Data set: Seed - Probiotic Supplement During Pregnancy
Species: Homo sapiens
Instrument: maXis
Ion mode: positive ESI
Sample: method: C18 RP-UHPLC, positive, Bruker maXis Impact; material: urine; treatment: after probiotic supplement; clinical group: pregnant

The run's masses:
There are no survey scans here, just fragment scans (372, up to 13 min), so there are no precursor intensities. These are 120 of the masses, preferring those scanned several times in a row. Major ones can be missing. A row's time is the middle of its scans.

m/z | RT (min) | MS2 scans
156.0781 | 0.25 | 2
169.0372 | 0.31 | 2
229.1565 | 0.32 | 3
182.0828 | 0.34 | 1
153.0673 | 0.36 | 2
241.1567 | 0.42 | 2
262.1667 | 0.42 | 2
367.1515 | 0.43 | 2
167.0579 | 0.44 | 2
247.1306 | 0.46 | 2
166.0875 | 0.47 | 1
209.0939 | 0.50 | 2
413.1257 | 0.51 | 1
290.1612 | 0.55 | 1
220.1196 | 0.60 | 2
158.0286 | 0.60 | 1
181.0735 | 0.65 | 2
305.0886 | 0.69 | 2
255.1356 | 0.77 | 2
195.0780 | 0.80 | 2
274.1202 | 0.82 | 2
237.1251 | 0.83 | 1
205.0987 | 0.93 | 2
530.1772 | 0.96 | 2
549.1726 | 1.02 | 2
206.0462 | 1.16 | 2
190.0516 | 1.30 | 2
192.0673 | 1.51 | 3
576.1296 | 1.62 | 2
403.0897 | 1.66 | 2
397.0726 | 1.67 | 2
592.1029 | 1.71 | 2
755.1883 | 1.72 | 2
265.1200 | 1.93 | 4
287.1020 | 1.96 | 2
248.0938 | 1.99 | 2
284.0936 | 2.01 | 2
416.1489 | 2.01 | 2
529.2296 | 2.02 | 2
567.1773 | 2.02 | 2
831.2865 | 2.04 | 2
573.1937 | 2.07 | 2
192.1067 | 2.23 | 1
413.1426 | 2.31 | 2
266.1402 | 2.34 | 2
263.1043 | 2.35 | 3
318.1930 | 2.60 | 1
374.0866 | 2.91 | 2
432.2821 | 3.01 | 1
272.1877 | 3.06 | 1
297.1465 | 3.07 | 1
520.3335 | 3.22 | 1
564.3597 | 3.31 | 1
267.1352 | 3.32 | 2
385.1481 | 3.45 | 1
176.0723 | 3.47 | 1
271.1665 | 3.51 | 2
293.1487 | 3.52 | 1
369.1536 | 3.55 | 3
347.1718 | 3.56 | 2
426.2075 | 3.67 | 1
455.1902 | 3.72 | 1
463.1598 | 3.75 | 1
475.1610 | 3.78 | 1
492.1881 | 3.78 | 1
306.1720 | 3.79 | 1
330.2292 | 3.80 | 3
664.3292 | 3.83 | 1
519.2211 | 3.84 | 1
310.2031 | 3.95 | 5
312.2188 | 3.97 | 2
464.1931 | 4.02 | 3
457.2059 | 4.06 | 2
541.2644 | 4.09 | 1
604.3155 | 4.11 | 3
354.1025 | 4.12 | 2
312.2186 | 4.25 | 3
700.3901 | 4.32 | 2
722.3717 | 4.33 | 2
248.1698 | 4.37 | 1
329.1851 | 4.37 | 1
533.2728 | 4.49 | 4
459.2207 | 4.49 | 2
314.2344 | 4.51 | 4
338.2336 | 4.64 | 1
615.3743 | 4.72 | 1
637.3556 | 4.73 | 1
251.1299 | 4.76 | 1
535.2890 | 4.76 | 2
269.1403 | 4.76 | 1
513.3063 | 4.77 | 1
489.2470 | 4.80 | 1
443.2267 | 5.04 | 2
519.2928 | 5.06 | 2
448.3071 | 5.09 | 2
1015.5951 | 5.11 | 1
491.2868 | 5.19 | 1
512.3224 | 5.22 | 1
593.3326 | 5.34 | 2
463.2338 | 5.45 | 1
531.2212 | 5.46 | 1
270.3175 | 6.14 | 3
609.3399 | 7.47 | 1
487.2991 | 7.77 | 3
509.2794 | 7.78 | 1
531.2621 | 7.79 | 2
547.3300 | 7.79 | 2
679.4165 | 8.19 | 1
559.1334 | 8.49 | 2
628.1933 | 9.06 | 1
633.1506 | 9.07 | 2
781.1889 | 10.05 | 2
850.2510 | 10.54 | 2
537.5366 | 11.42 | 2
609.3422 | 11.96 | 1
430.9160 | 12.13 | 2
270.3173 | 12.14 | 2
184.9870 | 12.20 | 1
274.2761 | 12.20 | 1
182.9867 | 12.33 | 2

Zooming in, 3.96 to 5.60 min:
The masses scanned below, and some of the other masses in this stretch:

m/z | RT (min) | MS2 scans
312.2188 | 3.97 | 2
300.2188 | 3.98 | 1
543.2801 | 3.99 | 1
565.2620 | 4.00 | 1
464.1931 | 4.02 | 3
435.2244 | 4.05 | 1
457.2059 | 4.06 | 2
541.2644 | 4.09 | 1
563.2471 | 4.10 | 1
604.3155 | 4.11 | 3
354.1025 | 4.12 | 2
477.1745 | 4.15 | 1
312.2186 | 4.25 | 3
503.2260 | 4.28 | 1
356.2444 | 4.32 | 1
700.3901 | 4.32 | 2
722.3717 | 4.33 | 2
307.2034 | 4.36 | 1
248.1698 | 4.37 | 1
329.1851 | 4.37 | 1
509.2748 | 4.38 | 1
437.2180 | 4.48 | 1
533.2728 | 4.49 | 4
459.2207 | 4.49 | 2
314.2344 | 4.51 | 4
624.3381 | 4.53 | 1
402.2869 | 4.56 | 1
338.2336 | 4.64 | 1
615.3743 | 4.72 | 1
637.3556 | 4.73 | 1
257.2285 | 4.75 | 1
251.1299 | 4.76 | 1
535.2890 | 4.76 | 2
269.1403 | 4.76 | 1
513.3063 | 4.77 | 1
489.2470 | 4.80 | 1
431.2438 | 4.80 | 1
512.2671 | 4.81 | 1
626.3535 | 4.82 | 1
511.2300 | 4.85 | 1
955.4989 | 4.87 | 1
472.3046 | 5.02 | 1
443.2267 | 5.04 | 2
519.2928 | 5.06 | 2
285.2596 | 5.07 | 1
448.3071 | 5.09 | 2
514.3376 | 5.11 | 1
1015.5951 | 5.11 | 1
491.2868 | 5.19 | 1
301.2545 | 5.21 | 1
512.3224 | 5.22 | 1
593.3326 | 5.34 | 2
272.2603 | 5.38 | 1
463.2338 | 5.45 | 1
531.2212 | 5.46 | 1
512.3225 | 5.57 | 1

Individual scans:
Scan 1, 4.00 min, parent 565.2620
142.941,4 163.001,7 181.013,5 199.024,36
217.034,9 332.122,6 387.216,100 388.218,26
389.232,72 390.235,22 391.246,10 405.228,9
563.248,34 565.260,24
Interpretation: Precursor loses C6H8O6 to 389.232. Likely formula C27H42O11 ([M+Na]+, ion C27H42NaO11+). Estimated probability 0.73.
Candidates for C27H42O11 [M+Na]+, with the chance of each:
  0.46 Cortolone-3-glucuronide, CC12CC(OC3OC(C(=O)O)C(O)C(O)C3O)CCC1CCC1C2C(=O)CC2(C)C1CCC2(O)C(O)CO
  0.06 CC12CCC(O)CC1CCC1C2C(O)CC2(C)C1CCC2(O)C(=O)COC1OC(C(=O)O)C(O)C(O)C1O
  0.04 CC12CCC(OC3OC(C(=O)O)C(O)C(O)C3O)CC1CCC1C2C(O)CC2(C)C1CCC2(O)C(=O)CO
  0.44 something else

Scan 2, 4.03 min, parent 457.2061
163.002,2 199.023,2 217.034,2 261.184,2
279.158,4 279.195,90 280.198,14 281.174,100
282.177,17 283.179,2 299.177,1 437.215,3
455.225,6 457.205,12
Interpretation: Precursor loses C6H8O6 to 281.174. Likely formula C20H34O10 ([M+Na]+, ion C20H34NaO10+). This ion alone may not settle the call. Estimated probability 0.85.

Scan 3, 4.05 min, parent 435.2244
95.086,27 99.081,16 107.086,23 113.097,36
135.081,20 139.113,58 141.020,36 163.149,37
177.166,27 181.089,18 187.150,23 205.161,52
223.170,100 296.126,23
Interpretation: Appears at about the same time as scan 2, and the two masses fit one molecule, C20H34O10, as [M+Na]+ there and [M+H]+ here. So this ion is probably C20H35O10+.

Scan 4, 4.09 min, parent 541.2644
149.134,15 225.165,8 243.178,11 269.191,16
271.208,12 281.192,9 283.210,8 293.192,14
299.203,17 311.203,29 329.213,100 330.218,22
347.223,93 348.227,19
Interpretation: Tentatively CC12CCC(OC3OC(C(=O)O)C(O)C(O)C3O)CC1CCC1C2C(=O)CC2(C)C1CCC2(O)C(=O)CO or a related isomer (C27H40O11, [M+H]+). Estimated probability 0.51. Likely class: Steroids and steroid derivatives.
Candidates for C27H40O11 [M+H]+, with the chance of each:
  0.33 CC12CCC(OC3OC(C(=O)O)C(O)C(O)C3O)CC1CCC1C2C(=O)CC2(C)C1CCC2(O)C(=O)CO
  0.23 CC12CCC(O)CC1CCC1C2C(=O)CC2(C)C1CCC2(O)C(=O)COC1OC(C(=O)O)C(O)C(O)C1O
  0.44 something else

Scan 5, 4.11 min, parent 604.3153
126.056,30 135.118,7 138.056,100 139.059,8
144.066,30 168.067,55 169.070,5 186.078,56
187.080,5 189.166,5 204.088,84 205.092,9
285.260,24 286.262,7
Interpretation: Tentative formulas, best first: C29H50NO10S+ 0.14.

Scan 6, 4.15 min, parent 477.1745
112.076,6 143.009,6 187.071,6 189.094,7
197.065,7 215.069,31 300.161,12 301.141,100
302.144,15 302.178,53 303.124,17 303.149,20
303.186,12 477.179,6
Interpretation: Precursor loses C6H8O6 to 301.141. Likely formula C22H30O10 ([M+Na]+, ion C22H30NaO10+). This scan alone may not settle the call. Estimated probability 0.77.

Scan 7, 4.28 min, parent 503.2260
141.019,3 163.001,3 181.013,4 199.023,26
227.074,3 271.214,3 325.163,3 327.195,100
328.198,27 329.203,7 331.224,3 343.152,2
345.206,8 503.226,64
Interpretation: Precursor loses C6H8O6 to 327.195. Likely formula C25H36O9 ([M+Na]+, ion C25H36NaO9+). Estimated probability 0.90.
Candidates for C25H36O9 [M+Na]+, with the chance of each:
  0.22 11-Oxo-androsterone glucuronide, CC12CC(=O)C3C(CCC4CC(OC5OC(C(=O)O)C(O)C(O)C5O)CCC43C)C1CCC2=O
  0.78 something else

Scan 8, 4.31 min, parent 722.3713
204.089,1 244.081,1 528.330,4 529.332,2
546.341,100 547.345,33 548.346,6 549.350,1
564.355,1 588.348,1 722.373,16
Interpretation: Precursor loses C6H8O6 to 546.341. Likely formula C35H57NO13 ([M+Na]+, ion C35H57NNaO13+). This ion alone may not settle the call. Estimated probability 0.82.

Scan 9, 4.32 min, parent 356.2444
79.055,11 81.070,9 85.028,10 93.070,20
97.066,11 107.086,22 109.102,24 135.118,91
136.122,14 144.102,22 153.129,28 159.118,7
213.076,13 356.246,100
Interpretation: Likely formula C19H33NO5 ([M+H]+, ion C19H34NO5+). Estimated probability 0.71.

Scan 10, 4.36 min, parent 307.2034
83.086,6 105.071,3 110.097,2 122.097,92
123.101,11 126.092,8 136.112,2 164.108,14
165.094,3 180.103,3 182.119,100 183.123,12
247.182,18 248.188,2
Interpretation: Precursor loses C2H4O2 to 247.182. Ion formula probably C17H27N2O3+. Estimated probability 0.51.

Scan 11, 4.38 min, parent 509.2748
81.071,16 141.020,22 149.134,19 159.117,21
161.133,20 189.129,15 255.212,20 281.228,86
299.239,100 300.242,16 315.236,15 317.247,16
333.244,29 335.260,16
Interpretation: Precursor loses C6H8O6 to 333.244. Ion formula probably C27H41O9+. This scan alone may not settle the call. Estimated probability 0.66.

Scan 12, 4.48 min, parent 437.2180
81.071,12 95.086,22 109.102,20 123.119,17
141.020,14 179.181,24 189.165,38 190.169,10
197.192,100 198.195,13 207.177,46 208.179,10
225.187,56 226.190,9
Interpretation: Likely formula C21H34O8 ([M+Na]+, ion C21H34NaO8+). This scan alone may not settle the call. Estimated probability 0.87.

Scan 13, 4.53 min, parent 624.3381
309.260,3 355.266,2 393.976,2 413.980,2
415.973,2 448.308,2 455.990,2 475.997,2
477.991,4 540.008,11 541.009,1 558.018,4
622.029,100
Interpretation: Ion formula probably C32H50NO11+. This ion alone may not settle the call. Some main peaks are unassigned, so the spectrum may be mixed.

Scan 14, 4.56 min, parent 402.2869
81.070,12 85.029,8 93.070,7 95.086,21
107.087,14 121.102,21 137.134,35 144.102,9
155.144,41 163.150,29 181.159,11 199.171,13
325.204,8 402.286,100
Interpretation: Likely formula C21H39NO6 ([M+H]+, ion C21H40NO6+). Estimated probability 0.89.

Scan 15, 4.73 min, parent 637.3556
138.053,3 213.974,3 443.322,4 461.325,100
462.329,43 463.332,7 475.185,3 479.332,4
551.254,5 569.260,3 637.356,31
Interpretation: Precursor loses C6H8O6 to 461.325. Ion formula probably C32H54NaO11+. This ion alone may not settle the call. Estimated probability 0.70.

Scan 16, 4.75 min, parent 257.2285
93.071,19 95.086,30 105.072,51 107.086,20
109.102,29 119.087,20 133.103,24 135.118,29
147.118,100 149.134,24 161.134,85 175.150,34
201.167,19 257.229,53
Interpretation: Ion formula C19H29+; adduct and structure open. Estimated probability 1.00.
Candidates, with the chance of each:
  0.17 Androstane-3,17-diol, CC12CCC3C(CCC4CC(O)CCC43C)C1CCC2O as [M+H-2H2O]+
  0.09 CC12CCCC1C1CC=C3CC(O)CCC3(C)C1CC2 as [M+H-H2O]+
  0.09 CC12CCCC=C1CCC1C2CCC2(C)C(O)CCC12 as [M+H-H2O]+
  0.65 something else

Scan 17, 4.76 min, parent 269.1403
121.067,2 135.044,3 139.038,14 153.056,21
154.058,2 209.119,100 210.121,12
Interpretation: Likely formula C14H20O5 ([M+H]+, ion C14H21O5+). Estimated probability 0.96.
Candidates for C14H20O5 [M+H]+, with the chance of each:
  0.59 CCCCCc1oc(CCC(=O)O)c(C(=O)O)c1C
  0.41 something else

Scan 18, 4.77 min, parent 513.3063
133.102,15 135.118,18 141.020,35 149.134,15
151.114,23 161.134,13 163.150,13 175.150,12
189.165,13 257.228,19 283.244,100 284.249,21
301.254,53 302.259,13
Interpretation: Likely formula C27H44O9 ([M+H]+, ion C27H45O9+). Estimated probability 0.99. Likely class: Steroids and steroid derivatives.

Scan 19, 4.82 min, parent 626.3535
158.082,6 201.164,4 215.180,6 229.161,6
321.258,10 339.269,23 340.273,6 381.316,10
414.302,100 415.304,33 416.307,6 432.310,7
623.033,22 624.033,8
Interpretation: Likely formula C32H51NO11 ([M+H]+, ion C32H52NO11+). Estimated probability 0.96. Likely class: Steroids and steroid derivatives.
Candidates for C32H51NO11 [M+H]+, with the chance of each:
  0.23 Glycochenodeoxycholic acid 3-glucuronide, CC(CCC(=O)NCC(=O)O)C1CCC2C3C(O)CC4CC(OC5OC(C(=O)O)C(O)C(O)C5O)CCC4(C)C3CCC12C
  0.13 CC(CCC(=O)NCC(=O)O)C1CCC2C3CCC4CC(OC5OC(C(=O)O)C(O)C(O)C5O)CCC4(C)C3CC(O)C12C (in silico)
  0.64 something else

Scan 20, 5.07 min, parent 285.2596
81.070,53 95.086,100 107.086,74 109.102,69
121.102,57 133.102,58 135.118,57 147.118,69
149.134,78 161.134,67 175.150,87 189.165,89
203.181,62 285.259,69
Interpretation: Ion formula C21H33+; adduct and structure open. Estimated probability 1.00. Likely class: Steroids and steroid derivatives.
Candidates, with the chance of each:
  0.45 pregnanediol, CC(O)C1CCC2C3CCC4CC(O)CCC4(C)C3CCC12C as [M+H-2H2O]+
  0.04 5alpha-pregnene-3beta-ol, C=CC1CCC2C3CCC4CC(O)CCC4(C)C3CCC12C as [M+H-H2O]+
  0.51 something else

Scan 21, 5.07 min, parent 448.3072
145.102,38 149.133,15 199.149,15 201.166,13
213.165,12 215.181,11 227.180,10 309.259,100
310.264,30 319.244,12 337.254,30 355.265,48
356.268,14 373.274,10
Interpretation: Ion formula C26H42NO5+; adduct and structure open. Estimated probability 1.00. Likely class: Steroids and steroid derivatives.

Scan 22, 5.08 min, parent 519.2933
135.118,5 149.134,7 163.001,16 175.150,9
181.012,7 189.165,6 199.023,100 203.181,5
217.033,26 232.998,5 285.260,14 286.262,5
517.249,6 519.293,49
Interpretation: Ion formula C27H44NaO8+; adduct and structure open. Estimated probability 1.00. Likely class: Steroids and steroid derivatives.

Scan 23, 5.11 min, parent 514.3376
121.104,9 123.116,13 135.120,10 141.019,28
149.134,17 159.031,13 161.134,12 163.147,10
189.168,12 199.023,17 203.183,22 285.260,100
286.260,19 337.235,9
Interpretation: Tentatively Pregnanediol glucuronide, CC(O)C1CCC2C3CCC4CC(OC5OC(C(=O)O)C(O)C(O)C5O)CCC4(C)C3CCC12C or a related isomer (C27H44O8, [M+NH4]+). Estimated probability 0.56. Likely class: Steroids and steroid derivatives.

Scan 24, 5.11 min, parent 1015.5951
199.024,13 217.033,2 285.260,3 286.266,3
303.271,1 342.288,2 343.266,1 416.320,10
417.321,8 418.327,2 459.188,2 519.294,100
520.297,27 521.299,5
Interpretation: Elutes with scan 23, and the two masses fit one molecule, C27H44O8, as [M+NH4]+ there and [2M+Na]+ here. So this ion is probably C54H88NaO16+.

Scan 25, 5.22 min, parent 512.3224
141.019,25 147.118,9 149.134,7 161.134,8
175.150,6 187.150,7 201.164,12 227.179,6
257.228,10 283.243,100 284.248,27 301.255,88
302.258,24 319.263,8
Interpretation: Likely formula C27H42O8 ([M+NH4]+, ion C27H46NO8+). Estimated probability 0.96. Likely class: Steroids and steroid derivatives.
Candidates for C27H42O8 [M+NH4]+, with the chance of each:
  0.19 CC(=O)C1CCC2C3CCC4CC(OC5OC(C(=O)O)C(O)C(O)C5O)CCC4(C)C3CCC12C (in silico)
  0.81 something else

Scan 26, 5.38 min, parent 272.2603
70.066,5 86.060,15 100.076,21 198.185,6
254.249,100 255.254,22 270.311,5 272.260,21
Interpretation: Likely formula C16H33NO2 ([M+H]+, ion C16H34NO2+). Estimated probability 0.81.
Candidates for C16H33NO2 [M+H]+, with the chance of each:
  0.11 CCCCCCCCCCCCN1CCOC(O)C1 (in silico)
  0.89 something else

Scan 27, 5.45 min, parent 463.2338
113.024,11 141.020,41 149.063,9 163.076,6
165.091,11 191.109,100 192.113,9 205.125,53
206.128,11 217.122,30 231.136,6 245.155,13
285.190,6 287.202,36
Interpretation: Ion formula C25H35O8+; adduct and structure open. Estimated probability 0.98.

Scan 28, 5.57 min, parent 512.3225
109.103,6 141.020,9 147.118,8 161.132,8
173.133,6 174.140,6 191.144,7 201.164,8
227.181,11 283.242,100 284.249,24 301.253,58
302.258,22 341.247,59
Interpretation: Likely formula C27H42O8 ([M+NH4]+, ion C27H46NO8+). Estimated probability 0.96. Likely class: Steroids and steroid derivatives.
Candidates for C27H42O8 [M+NH4]+, with the chance of each:
  0.18 CC(=O)C1CCC2C3CCC4CC(OC5OC(C(=O)O)C(O)C(O)C5O)CCC4(C)C3CCC12C (in silico)
  0.82 something else

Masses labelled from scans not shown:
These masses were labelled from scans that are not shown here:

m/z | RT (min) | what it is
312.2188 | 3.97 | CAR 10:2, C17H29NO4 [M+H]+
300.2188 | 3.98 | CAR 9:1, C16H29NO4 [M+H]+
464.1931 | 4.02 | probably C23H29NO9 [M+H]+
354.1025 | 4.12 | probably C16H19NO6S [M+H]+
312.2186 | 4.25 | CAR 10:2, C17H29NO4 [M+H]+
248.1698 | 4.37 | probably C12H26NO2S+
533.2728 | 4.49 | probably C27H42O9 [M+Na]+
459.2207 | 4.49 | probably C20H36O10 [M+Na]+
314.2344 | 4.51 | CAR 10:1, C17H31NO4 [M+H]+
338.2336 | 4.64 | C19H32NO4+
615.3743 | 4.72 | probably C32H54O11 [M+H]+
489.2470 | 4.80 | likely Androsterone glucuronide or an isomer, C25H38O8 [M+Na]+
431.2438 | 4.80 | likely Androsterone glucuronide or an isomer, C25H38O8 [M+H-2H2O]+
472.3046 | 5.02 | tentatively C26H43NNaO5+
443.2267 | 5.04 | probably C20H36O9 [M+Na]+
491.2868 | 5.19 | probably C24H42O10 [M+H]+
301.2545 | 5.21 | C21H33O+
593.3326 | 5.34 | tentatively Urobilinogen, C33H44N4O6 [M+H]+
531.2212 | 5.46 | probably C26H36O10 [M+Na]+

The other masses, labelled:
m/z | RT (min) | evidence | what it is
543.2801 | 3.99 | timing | probably [M+H]+ of the molecule that gives 565.2620 (C27H42O11)
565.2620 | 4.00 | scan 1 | probably C27H42O11 [M+Na]+
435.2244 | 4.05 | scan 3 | probably C20H34O10 [M+H]+
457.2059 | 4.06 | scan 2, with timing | probably [M+Na]+ of the molecule that gives 435.2244 (C20H34O10)
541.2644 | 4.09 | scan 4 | tentatively CC12CCC(OC3OC(C(=O)O)C(O)C(O)C3O)CC1CCC1C2C(=O)CC2(C)C1CCC2(O)C(=O)CO or an isomer, C27H40O11 [M+H]+
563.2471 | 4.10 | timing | probably [M+Na]+ of the molecule that gives 541.2644 (C27H40O11)
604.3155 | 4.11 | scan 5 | unassigned
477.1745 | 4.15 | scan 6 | probably C22H30O10 [M+Na]+
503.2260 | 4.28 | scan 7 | probably C25H36O9 [M+Na]+
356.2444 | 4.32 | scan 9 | probably C19H33NO5 [M+H]+
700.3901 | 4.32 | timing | probably [M+H]+ of the molecule that gives 722.3717 (C35H57NO13)
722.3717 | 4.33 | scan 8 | probably C35H57NO13 [M+Na]+
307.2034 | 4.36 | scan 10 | tentatively C17H27N2O3+
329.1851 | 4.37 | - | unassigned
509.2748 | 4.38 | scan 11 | tentatively C27H41O9+
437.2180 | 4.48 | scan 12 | probably C21H34O8 [M+Na]+
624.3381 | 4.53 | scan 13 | tentatively C32H50NO11+ (the spectrum may be mixed)
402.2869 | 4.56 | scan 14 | probably C21H39NO6 [M+H]+
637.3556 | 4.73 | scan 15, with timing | probably [M+Na]+ of the molecule that gives 615.3743 (C32H54O11)
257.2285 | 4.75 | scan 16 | C19H29+
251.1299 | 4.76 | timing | probably [M+H-H2O]+ of the molecule that gives 269.1403 (C14H20O5)
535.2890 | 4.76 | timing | probably [M+Na]+ of the molecule that gives 513.3063 (C27H44O9)
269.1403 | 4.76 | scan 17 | probably C14H20O5 [M+H]+
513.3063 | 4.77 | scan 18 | probably C27H44O9 [M+H]+
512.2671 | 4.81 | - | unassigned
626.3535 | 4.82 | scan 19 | probably C32H51NO11 [M+H]+
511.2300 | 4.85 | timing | probably [M+2Na-H]+ of the molecule that gives 489.2470 (likely Androsterone glucuronide or an isomer)
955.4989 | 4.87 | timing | probably [2M+Na]+ of the molecule that gives 489.2470 (likely Androsterone glucuronide or an isomer)
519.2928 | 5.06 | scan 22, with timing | probably [M+Na]+ of the molecule that gives 514.3376 (tentatively Pregnanediol glucuronide or an isomer)
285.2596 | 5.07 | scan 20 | C21H33+
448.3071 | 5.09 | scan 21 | C26H42NO5+
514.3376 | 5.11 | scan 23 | tentatively Pregnanediol glucuronide or an isomer, C27H44O8 [M+NH4]+
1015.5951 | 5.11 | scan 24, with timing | probably [2M+Na]+ of the molecule that gives 514.3376 (tentatively Pregnanediol glucuronide or an isomer)
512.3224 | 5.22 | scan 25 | probably C27H42O8 [M+NH4]+
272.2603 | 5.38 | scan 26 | probably C16H33NO2 [M+H]+
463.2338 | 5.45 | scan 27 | C25H35O8+
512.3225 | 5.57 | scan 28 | probably C27H42O8 [M+NH4]+

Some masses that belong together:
- At 4.00 min, 2 masses probably come from one molecule, C27H42O11: 565.2620 [M+Na]+ and 543.2801 [M+H]+.
- At 4.05 min, 2 masses probably come from one molecule, C20H34O10: 435.2244 [M+H]+ and 457.2059 [M+Na]+.
- At 4.09 min, 2 masses probably come from one molecule, tentatively CC12CCC(OC3OC(C(=O)O)C(O)C(O)C3O)CC1CCC1C2C(=O)CC2(C)C1CCC2(O)C(=O)CO or an isomer (C27H40O11): 541.2644 [M+H]+ and 563.2471 [M+Na]+.
- At 4.33 min, 2 masses probably come from one molecule, C35H57NO13: 722.3717 [M+Na]+ and 700.3901 [M+H]+.
- At 4.72 min, 2 masses probably come from one molecule, C32H54O11: 615.3743 [M+H]+ and 637.3556 [M+Na]+.
- At 4.76 min, 2 masses probably come from one molecule, C14H20O5: 269.1403 [M+H]+ and 251.1299 [M+H-H2O]+.
- At 4.77 min, 2 masses probably come from one molecule, C27H44O9: 513.3063 [M+H]+ and 535.2890 [M+Na]+.
- At 4.80 min, 3 masses probably come from one molecule, likely Androsterone glucuronide or an isomer (C25H38O8): 489.2470 [M+Na]+, 511.2300 [M+2Na-H]+ and 955.4989 [2M+Na]+.
- At 5.11 min, 3 masses probably come from one molecule, tentatively Pregnanediol glucuronide or an isomer (C27H44O8): 514.3376 [M+NH4]+, 519.2928 [M+Na]+ and 1015.5951 [2M+Na]+.